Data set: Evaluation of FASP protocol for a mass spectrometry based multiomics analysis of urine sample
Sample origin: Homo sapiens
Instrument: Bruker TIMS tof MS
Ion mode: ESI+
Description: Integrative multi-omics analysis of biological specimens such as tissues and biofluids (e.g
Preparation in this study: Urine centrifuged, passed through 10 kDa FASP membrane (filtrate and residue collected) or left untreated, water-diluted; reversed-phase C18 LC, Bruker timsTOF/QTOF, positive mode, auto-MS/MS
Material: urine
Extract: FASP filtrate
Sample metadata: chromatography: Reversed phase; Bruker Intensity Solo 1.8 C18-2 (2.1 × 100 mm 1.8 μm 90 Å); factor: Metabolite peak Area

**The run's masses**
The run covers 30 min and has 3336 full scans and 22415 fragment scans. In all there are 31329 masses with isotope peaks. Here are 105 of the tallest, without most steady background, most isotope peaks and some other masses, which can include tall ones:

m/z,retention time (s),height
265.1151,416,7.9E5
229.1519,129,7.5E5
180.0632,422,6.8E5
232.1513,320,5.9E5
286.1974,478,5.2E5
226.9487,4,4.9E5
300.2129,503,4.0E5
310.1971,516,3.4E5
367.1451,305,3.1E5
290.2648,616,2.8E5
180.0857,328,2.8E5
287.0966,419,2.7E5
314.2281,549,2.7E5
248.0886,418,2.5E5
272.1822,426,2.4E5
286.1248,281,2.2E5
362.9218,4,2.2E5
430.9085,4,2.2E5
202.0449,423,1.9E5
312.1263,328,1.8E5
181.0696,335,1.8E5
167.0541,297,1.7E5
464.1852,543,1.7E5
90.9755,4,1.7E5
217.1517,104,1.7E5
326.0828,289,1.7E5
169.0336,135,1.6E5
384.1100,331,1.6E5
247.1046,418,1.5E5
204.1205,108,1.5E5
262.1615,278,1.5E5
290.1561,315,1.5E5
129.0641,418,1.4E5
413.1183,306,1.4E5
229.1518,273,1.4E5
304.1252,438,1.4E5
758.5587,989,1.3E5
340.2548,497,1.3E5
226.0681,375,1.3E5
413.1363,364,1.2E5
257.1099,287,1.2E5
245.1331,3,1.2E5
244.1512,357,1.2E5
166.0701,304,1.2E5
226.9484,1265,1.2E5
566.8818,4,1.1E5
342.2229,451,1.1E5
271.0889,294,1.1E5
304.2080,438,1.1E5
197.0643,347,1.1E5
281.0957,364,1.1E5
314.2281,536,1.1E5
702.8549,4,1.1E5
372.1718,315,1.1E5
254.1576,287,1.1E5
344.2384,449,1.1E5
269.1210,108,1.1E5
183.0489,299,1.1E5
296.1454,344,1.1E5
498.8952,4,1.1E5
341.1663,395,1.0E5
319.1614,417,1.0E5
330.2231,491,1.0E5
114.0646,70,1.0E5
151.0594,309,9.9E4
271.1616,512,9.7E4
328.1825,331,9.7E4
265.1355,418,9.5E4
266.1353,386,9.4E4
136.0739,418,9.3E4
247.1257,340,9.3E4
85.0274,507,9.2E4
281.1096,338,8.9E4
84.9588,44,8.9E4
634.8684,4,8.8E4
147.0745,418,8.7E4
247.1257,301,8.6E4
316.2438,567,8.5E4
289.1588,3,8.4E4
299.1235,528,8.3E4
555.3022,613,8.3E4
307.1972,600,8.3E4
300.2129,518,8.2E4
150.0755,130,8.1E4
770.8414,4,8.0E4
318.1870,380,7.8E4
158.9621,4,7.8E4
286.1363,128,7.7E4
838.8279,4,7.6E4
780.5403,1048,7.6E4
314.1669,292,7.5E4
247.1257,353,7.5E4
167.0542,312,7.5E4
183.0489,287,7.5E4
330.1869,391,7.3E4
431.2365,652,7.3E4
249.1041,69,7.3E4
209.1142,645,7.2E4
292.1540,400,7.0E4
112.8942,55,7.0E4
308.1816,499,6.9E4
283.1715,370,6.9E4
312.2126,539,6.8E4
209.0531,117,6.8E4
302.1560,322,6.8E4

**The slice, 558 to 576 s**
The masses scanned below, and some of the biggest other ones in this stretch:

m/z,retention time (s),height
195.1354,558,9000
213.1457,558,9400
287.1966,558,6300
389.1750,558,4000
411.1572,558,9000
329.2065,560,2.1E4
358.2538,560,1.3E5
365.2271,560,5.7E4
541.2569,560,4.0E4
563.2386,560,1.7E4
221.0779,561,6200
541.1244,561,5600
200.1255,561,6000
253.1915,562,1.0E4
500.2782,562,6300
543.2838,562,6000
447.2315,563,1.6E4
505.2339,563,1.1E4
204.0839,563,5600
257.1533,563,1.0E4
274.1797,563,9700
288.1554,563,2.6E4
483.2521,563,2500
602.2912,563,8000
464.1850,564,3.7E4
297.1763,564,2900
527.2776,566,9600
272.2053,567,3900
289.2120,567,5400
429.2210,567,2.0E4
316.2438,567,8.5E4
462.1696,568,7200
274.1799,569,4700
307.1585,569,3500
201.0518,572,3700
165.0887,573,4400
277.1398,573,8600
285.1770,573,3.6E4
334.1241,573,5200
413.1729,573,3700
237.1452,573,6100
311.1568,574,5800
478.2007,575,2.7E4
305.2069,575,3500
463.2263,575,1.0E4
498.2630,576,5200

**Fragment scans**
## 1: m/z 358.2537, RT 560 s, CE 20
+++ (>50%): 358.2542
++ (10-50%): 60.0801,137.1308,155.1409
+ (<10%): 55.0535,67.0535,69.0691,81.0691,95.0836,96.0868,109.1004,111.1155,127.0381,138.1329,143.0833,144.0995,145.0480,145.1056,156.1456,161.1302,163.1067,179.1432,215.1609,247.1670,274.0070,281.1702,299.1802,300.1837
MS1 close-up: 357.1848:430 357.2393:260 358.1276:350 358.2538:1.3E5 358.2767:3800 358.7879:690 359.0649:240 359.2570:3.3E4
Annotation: Tentatively the lipid CAR 12:1;O (C19H35NO5, [M+H]+). Estimated probability 0.61.
Annotated peaks:
  60.0801 C3H10N+
  67.0535 C5H7+
  69.0691 C5H9+
  81.0691 C6H9+
  95.0836 C7H11+
  137.1308 C10H17+
  144.0995 C7H14NO2+
  145.0480 C6H9O4+
  155.1409 C10H19O+
  179.1432 C12H19O+
  281.1702 C16H25O4+
  299.1802 C16H27O5+
  358.2542 precursor

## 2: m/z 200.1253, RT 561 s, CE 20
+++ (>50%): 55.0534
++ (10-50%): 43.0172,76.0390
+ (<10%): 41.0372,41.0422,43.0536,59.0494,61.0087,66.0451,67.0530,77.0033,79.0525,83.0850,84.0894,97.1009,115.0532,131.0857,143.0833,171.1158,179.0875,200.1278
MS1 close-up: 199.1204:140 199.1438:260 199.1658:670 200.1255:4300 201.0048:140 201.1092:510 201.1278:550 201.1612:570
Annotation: Best ion formula, uncertain: C10H18NO3+. Estimated probability 0.81.
Annotated peaks:
  41.0372 C3H5+
  43.0172 C2H3O+
  55.0534 C4H7+
  59.0494 C3H7O+
  67.0530 C5H7+
  76.0390 C2H6NO2+
  79.0525 C6H7+
  115.0532 C9H7+
  200.1278 precursor

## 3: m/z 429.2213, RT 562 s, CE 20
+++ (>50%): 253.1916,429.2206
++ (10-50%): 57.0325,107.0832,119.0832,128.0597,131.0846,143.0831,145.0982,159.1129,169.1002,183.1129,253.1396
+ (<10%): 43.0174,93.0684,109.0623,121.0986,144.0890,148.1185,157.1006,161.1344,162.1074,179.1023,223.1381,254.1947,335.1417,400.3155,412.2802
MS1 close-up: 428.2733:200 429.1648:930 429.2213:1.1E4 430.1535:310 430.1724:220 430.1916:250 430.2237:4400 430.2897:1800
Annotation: Best ion formula, uncertain: C25H33O6+. This scan alone may not settle the call. Estimated probability 0.78.
Annotated peaks:
  43.0174 C2H3O+
  57.0325 C3H5O+
  93.0684 C7H9+
  107.0832 C8H11+
  109.0623 C7H9O+
  119.0832 C9H11+
  121.0986 C9H13+
  131.0846 C10H11+
  143.0831 C11H11+
  157.1006 C12H13+
  169.1002 C13H13+
  253.1396 C14H21O4+
  253.1916 C19H25+
  429.2206 precursor

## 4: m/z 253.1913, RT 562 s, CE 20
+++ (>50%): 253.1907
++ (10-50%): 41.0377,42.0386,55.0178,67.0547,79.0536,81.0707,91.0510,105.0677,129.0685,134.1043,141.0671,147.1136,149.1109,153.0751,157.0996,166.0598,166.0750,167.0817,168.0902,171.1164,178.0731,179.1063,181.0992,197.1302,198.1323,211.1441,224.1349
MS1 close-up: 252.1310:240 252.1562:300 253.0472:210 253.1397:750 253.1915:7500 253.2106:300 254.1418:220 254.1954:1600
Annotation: Best ion formula, uncertain: C19H25+. Another ion of the same compound would help confirm this.

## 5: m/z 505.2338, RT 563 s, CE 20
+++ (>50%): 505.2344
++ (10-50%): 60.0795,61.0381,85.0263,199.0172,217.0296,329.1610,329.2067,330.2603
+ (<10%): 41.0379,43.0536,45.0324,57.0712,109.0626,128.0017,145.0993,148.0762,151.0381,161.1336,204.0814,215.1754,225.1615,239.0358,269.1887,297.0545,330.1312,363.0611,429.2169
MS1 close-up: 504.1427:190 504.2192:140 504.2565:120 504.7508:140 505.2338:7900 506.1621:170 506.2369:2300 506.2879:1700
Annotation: Best ion formula, uncertain: C25H38NaO9+. This scan alone may not settle the call. Estimated probability 0.78.
Annotated peaks:
  41.0379 C3H5+
  43.0536 C3H7+
  45.0324 C2H5O+
  57.0712 C4H9+
  151.0381 C8H7O3+
  297.0545 C11H14NaO8+
  329.1610 C16H25O7+
  329.2067 C19H30NaO3+
  505.2344 precursor

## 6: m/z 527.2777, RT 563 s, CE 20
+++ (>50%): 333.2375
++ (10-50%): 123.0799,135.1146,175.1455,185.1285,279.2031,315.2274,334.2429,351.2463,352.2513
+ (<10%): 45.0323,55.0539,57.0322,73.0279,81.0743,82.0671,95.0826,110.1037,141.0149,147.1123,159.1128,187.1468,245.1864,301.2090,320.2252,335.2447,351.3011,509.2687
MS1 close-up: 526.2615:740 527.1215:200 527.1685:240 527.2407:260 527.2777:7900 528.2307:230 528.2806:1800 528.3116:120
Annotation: Ion C27H43O10+, likely [M+H]+ of C27H42O10; structure open. This scan alone may not settle the call. Estimated probability 0.72.
Annotated peaks:
  45.0323 C2H5O+
  55.0539 C4H7+
  57.0322 C3H5O+
  73.0279 C3H5O2+
  123.0799 C8H11O+
  135.1146 C10H15+
  175.1455 C13H19+
  187.1468 C14H19+
  245.1864 C17H25O+
  315.2274 C21H31O2+
  333.2375 C21H33O3+
  509.2687 C27H41O9+
Possible structures for C27H42O10 [M+H]+ (probability):
  CC12CC(=O)C3C(CCC4CC(OC5OC(C(=O)O)C(O)C(O)C5O)CCC43C)C1CCC2C(O)CO (0.15)
  not listed (0.85)

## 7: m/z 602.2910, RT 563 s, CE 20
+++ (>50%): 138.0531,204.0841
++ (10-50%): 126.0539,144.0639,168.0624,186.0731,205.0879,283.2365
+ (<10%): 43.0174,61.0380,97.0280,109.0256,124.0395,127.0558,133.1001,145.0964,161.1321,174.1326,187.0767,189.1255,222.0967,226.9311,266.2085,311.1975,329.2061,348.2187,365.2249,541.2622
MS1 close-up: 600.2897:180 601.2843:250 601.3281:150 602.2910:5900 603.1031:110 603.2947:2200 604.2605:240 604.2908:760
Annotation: Best ion formula, uncertain: C29H48NO10S+. Estimated probability 0.61.
Annotated peaks:
  43.0174 C2H3O+
  126.0539 C6H8NO2+
  133.1001 C10H13+
  138.0531 C7H8NO2+
  144.0639 C6H10NO3+
  161.1321 C12H17+
  186.0731 C8H12NO4+
  222.0967 C8H16NO6+
  311.1975 C21H27O2+
  329.2061 C21H29O3+

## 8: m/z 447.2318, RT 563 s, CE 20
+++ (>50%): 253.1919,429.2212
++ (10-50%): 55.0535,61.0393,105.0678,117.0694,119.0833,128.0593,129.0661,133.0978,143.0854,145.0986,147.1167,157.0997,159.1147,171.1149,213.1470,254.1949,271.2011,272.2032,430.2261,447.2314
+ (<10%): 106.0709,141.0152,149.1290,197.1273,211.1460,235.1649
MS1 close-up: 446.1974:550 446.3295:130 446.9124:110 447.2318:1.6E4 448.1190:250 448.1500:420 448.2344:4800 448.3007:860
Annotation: The ion is C25H35O7+. Estimated probability 0.93. Class: Steroids and steroid derivatives. This scan alone may not settle the call.
Annotated peaks:
  55.0535 C4H7+
  105.0678 C8H9+
  117.0694 C9H9+
  119.0833 C9H11+
  143.0854 C11H11+
  145.0986 C11H13+
  147.1167 C11H15+
  157.0997 C12H13+
  159.1147 C12H15+
  171.1149 C13H15+
  211.1460 C16H19+
  213.1470 C12H21O3+
  253.1919 C19H25+
  271.2011 C19H27O+
  429.2212 C25H33O6+
  447.2314 precursor

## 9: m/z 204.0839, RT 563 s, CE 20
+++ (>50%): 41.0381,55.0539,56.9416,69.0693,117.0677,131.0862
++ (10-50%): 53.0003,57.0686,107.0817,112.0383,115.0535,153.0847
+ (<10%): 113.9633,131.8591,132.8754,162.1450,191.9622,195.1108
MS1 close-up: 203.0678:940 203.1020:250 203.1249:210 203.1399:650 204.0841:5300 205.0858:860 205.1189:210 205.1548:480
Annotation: Tentative formulas, best first: C12H14NS+ 0.55. If right, neutral C12H13NS, [M+H]+. Assuming C12H14NS+: fragments: 131.0862 C10H11+, 117.0677 C9H9+, 115.0535 C9H7+, 69.0693 C5H9+, 57.0686 C4H9+, 55.0539 C4H7+, 41.0381 C3H5+.

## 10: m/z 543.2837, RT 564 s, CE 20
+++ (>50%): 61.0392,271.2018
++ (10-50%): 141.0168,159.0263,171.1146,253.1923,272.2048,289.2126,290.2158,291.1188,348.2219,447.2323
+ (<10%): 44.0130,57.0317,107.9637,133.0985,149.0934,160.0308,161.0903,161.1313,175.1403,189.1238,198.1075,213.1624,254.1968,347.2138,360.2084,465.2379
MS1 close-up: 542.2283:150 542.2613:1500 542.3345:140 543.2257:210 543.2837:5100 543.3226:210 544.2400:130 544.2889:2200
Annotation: Low-mass fragments fit 57.0317 C3H5O+.

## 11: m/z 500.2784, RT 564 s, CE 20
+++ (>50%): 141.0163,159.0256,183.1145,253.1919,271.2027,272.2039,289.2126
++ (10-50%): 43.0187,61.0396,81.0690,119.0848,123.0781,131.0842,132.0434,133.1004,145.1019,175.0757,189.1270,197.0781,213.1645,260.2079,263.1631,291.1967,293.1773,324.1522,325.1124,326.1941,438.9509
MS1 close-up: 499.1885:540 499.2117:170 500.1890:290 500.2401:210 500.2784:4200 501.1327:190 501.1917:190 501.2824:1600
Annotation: Elutes with scan 5, and the two masses fit one molecule, C25H38O9, as [M+Na]+ there and [M+NH4]+ here. From this scan alone: Low-mass fragments fit 43.0187 C2H3O+. Tentative formulas, best first: C29H42NO4S+ 0.11.

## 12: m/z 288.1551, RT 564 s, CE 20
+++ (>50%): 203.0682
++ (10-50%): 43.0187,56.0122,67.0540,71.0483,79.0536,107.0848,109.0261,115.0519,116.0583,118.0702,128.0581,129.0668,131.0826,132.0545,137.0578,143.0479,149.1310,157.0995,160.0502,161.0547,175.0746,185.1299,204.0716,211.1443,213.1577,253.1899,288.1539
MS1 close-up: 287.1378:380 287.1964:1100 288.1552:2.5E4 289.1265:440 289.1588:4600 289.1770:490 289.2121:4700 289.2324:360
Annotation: The ion is C17H22NO3+. This scan alone may not settle the call. Estimated probability 0.97.
Annotated peaks:
  43.0187 C2H3O+
  56.0122 C2H2NO+
  67.0540 C5H7+
  71.0483 C4H7O+
  79.0536 C6H7+
  107.0848 C8H11+
  109.0261 C6H5O2+
  115.0519 C9H7+
  137.0578 C8H9O2+
  143.0479 C10H7O+
  149.1310 C11H17+
  157.0995 C12H13+
  175.0746 C11H11O2+
  185.1299 C14H17+
  203.0682 C12H11O3+

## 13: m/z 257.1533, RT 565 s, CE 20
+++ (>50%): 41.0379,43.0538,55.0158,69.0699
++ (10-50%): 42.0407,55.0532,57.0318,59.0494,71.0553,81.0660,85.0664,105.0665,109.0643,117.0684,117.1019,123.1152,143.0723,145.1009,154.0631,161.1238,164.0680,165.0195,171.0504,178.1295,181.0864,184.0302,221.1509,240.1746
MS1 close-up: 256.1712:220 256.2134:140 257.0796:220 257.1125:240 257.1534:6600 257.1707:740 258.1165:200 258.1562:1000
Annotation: Tentative formulas, best first: C17H21O2+ 0.58. Assuming C17H21O2+: assigned product ions: 145.1009 C11H13+, 123.1152 C9H15+, 117.0684 C9H9+, 109.0643 C7H9O+, 69.0699 C5H9+, 59.0494 C3H7O+, 57.0318 C3H5O+, 55.0532 C4H7+, 55.0158 C3H3O+, 43.0538 C3H7+, 41.0379 C3H5+.

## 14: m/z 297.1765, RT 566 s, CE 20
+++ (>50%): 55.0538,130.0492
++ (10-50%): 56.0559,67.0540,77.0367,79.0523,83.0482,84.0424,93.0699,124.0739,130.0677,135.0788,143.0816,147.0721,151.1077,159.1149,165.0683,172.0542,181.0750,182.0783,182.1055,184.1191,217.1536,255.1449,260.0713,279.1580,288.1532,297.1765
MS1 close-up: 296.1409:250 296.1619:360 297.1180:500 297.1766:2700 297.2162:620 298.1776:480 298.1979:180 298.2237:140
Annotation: Low-mass fragments fit 93.0699 C7H9+, 55.0538 C4H7+.

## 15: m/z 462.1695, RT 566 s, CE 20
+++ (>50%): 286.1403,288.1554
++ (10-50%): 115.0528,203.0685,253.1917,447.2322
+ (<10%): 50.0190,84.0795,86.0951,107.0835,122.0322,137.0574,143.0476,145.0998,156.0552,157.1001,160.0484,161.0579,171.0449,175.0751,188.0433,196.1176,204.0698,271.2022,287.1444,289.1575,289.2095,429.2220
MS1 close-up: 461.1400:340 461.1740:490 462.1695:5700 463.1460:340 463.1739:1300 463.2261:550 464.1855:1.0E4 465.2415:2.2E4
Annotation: Neutral losses: C6H8O6 to 286.1403. Tentative formulas, best first: C21H29NNaO9+ 0.14.

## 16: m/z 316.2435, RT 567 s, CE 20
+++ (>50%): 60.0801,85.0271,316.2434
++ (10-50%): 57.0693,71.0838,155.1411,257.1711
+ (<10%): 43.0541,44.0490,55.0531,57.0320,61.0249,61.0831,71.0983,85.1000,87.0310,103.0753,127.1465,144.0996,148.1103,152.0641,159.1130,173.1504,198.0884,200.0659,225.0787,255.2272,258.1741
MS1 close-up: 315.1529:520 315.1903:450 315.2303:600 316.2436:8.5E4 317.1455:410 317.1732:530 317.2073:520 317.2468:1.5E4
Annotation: The ion is C17H34NO4+. Estimated probability 0.99. Class: Fatty Acyls.
Annotated peaks:
  43.0541 C3H7+
  44.0490 C2H6N+
  57.0320 C3H5O+
  57.0693 C4H9+
  60.0801 C3H10N+
  71.0838 C5H11+
  85.0271 C4H5O2+
  85.1000 C6H13+
  127.1465 C9H19+
  144.0996 C7H14NO2+
  155.1411 C10H19O+
  257.1711 C14H25O4+
  316.2434 precursor

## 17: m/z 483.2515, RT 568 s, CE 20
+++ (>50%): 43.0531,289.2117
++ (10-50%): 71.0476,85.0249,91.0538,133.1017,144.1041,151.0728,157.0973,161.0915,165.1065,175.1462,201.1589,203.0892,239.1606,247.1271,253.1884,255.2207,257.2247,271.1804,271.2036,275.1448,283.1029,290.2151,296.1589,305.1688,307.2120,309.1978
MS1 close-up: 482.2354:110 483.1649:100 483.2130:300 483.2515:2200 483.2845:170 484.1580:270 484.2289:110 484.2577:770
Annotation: Elutes with scan 5, and together they fit one molecule, C25H38O9, as [M+Na]+ there and [M+H]+ here. That would make the ion C25H39O9+.
Annotated peaks:
  43.0531 C3H7+
  71.0476 C4H7O+
  91.0538 C7H7+
  133.1017 C10H13+
  151.0728 C9H11O2+
  175.1462 C13H19+
  203.0892 C9H15O5+
  239.1606 C14H23O3+
  257.2247 C19H29+
  271.2036 C19H27O+
  275.1448 C13H23O6+
  283.1029 C10H19O9+
  289.2117 C19H29O2+
  307.2120 C15H31O6+

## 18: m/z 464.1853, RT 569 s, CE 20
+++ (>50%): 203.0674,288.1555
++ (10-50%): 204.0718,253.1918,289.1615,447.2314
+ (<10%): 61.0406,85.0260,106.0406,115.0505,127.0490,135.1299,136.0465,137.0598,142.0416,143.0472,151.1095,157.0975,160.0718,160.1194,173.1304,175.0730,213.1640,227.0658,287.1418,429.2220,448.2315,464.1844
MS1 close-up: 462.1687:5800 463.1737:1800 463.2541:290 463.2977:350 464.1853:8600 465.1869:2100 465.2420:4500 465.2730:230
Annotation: The ion is C23H30NO9+. Estimated probability 0.98. Class: Organooxygen compounds.
Annotated peaks:
  137.0598 C8H9O2+
  143.0472 C10H7O+
  151.1095 C10H15O+
  173.1304 C13H17+
  175.0730 C11H11O2+
  203.0674 C12H11O3+
  213.1640 C16H21+
  253.1918 C19H25+
  287.1418 C21H19O+
  464.1844 precursor

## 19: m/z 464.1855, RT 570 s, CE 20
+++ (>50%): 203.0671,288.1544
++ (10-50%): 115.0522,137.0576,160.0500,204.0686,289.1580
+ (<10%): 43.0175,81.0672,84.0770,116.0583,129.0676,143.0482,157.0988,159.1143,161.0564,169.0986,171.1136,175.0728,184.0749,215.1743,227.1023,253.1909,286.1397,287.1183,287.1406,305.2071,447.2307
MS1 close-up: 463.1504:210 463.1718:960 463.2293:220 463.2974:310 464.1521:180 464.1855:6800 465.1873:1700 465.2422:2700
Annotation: The ion is C23H30NO9+. Estimated probability 0.98. Class: Organooxygen compounds.
Annotated peaks:
  43.0175 C2H3O+
  115.0522 C9H7+
  129.0676 C10H9+
  137.0576 C8H9O2+
  143.0482 C10H7O+
  157.0988 C12H13+
  159.1143 C12H15+
  169.0986 C13H13+
  175.0728 C11H11O2+
  184.0749 C12H10NO+
  203.0671 C12H11O3+
  253.1909 C19H25+
  287.1406 C21H19O+

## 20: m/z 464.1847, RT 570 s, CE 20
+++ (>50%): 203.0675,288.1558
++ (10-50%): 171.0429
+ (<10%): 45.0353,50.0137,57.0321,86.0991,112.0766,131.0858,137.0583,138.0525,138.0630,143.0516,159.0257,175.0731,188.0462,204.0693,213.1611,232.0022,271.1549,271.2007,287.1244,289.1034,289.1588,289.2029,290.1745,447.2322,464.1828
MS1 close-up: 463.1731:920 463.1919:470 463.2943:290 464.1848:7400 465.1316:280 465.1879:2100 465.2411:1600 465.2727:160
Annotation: Ion C23H30NO9+, likely [M+H]+ of C23H29NO9; structure open. Estimated probability 0.94. Class: Organooxygen compounds.
Annotated peaks:
  137.0583 C8H9O2+
  171.0429 C11H7O2+
  175.0731 C11H11O2+
  203.0675 C12H11O3+
  213.1611 C16H21+
  288.1558 C17H22NO3+
  290.1745 C17H24NO3+
Possible structures for C23H29NO9 [M+H]+ (probability):
  COc1cc(C=CC=CC(=O)N2CCCCC2)ccc1OC1OC(C(=O)O)C(O)C(O)C1O (in silico) (0.21)
  COc1ccc(C=CC=CC(=O)N2CCCCC2)cc1OC1OC(C(=O)O)C(O)C(O)C1O (in silico) (0.03)
  not listed (0.76)

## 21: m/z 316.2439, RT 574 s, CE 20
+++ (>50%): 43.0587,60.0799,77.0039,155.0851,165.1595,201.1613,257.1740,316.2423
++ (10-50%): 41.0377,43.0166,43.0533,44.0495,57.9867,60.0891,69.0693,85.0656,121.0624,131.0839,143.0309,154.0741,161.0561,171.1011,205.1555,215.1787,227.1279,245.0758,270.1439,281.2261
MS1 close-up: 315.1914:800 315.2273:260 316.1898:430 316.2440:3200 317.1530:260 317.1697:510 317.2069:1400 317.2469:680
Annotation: Low-mass fragments fit 69.0693 C5H9+, 60.0799 C3H10N+, 44.0495 C2H6N+, 43.0533 C3H7+, 43.0166 C2H3O+, 41.0377 C3H5+.

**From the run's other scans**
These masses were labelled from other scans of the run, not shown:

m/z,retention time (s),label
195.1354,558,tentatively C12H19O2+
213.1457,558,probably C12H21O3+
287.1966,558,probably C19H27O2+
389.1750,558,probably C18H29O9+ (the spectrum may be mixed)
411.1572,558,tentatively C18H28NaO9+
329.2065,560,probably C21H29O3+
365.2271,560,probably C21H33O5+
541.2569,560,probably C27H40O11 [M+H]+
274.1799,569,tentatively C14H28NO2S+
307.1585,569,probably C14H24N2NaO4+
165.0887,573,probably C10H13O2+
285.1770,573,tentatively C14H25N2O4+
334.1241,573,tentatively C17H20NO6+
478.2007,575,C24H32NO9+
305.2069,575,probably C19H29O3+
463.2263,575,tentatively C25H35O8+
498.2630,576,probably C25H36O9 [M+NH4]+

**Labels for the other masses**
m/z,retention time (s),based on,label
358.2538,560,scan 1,"tentatively CAR 12:1;O, C19H35NO5 [M+H]+"
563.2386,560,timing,probably [M+Na]+ of the molecule that gives 541.2569 (C27H40O11)
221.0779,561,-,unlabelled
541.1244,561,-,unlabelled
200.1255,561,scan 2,tentatively C10H18NO3+
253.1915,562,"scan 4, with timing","C19H25+, probably an in-source fragment of the molecule that gives 464.1850 (C23H29NO9)"
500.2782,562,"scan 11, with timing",probably [M+NH4]+ of the molecule that gives 505.2339 (tentatively C25H38O9)
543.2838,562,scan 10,unlabelled
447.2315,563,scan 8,probably C25H35O7+
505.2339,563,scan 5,"tentatively C25H38NaO9+, which with 483.2521 and 500.2782 fits [M+Na]+ of C25H38O9"
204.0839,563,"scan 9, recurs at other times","unlabelled (perhaps background, or a peak's tail)"
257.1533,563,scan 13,unlabelled
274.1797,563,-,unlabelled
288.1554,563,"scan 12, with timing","C17H22NO3+, probably an in-source fragment of the molecule that gives 464.1850 (C23H29NO9)"
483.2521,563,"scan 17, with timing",probably [M+H]+ of the molecule that gives 505.2339 (tentatively C25H38O9)
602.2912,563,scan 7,tentatively C29H48NO10S+
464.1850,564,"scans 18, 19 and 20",probably C23H29NO9 [M+H]+
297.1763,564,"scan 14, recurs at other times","unlabelled (perhaps background, or a peak's tail)"
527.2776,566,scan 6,probably C27H42O10 [M+H]+
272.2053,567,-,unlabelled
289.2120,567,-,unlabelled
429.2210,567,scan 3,tentatively C25H33O6+
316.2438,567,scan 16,C17H34NO4+
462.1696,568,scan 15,unlabelled
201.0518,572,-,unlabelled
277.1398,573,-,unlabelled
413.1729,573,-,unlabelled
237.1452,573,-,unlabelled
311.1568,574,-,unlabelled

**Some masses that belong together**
- At 560 s, 2 masses probably come from one molecule, C27H40O11: 541.2569 [M+H]+ and 563.2386 [M+Na]+.
- At 563 s, 3 masses probably come from one molecule, C25H38O9: 505.2339 [M+Na]+, 483.2521 [M+H]+ and 500.2782 [M+NH4]+.
- At 564 s, 3 masses probably come from one molecule, C23H29NO9: 464.1850 [M+H]+, 253.1915 fragment and 288.1554 fragment.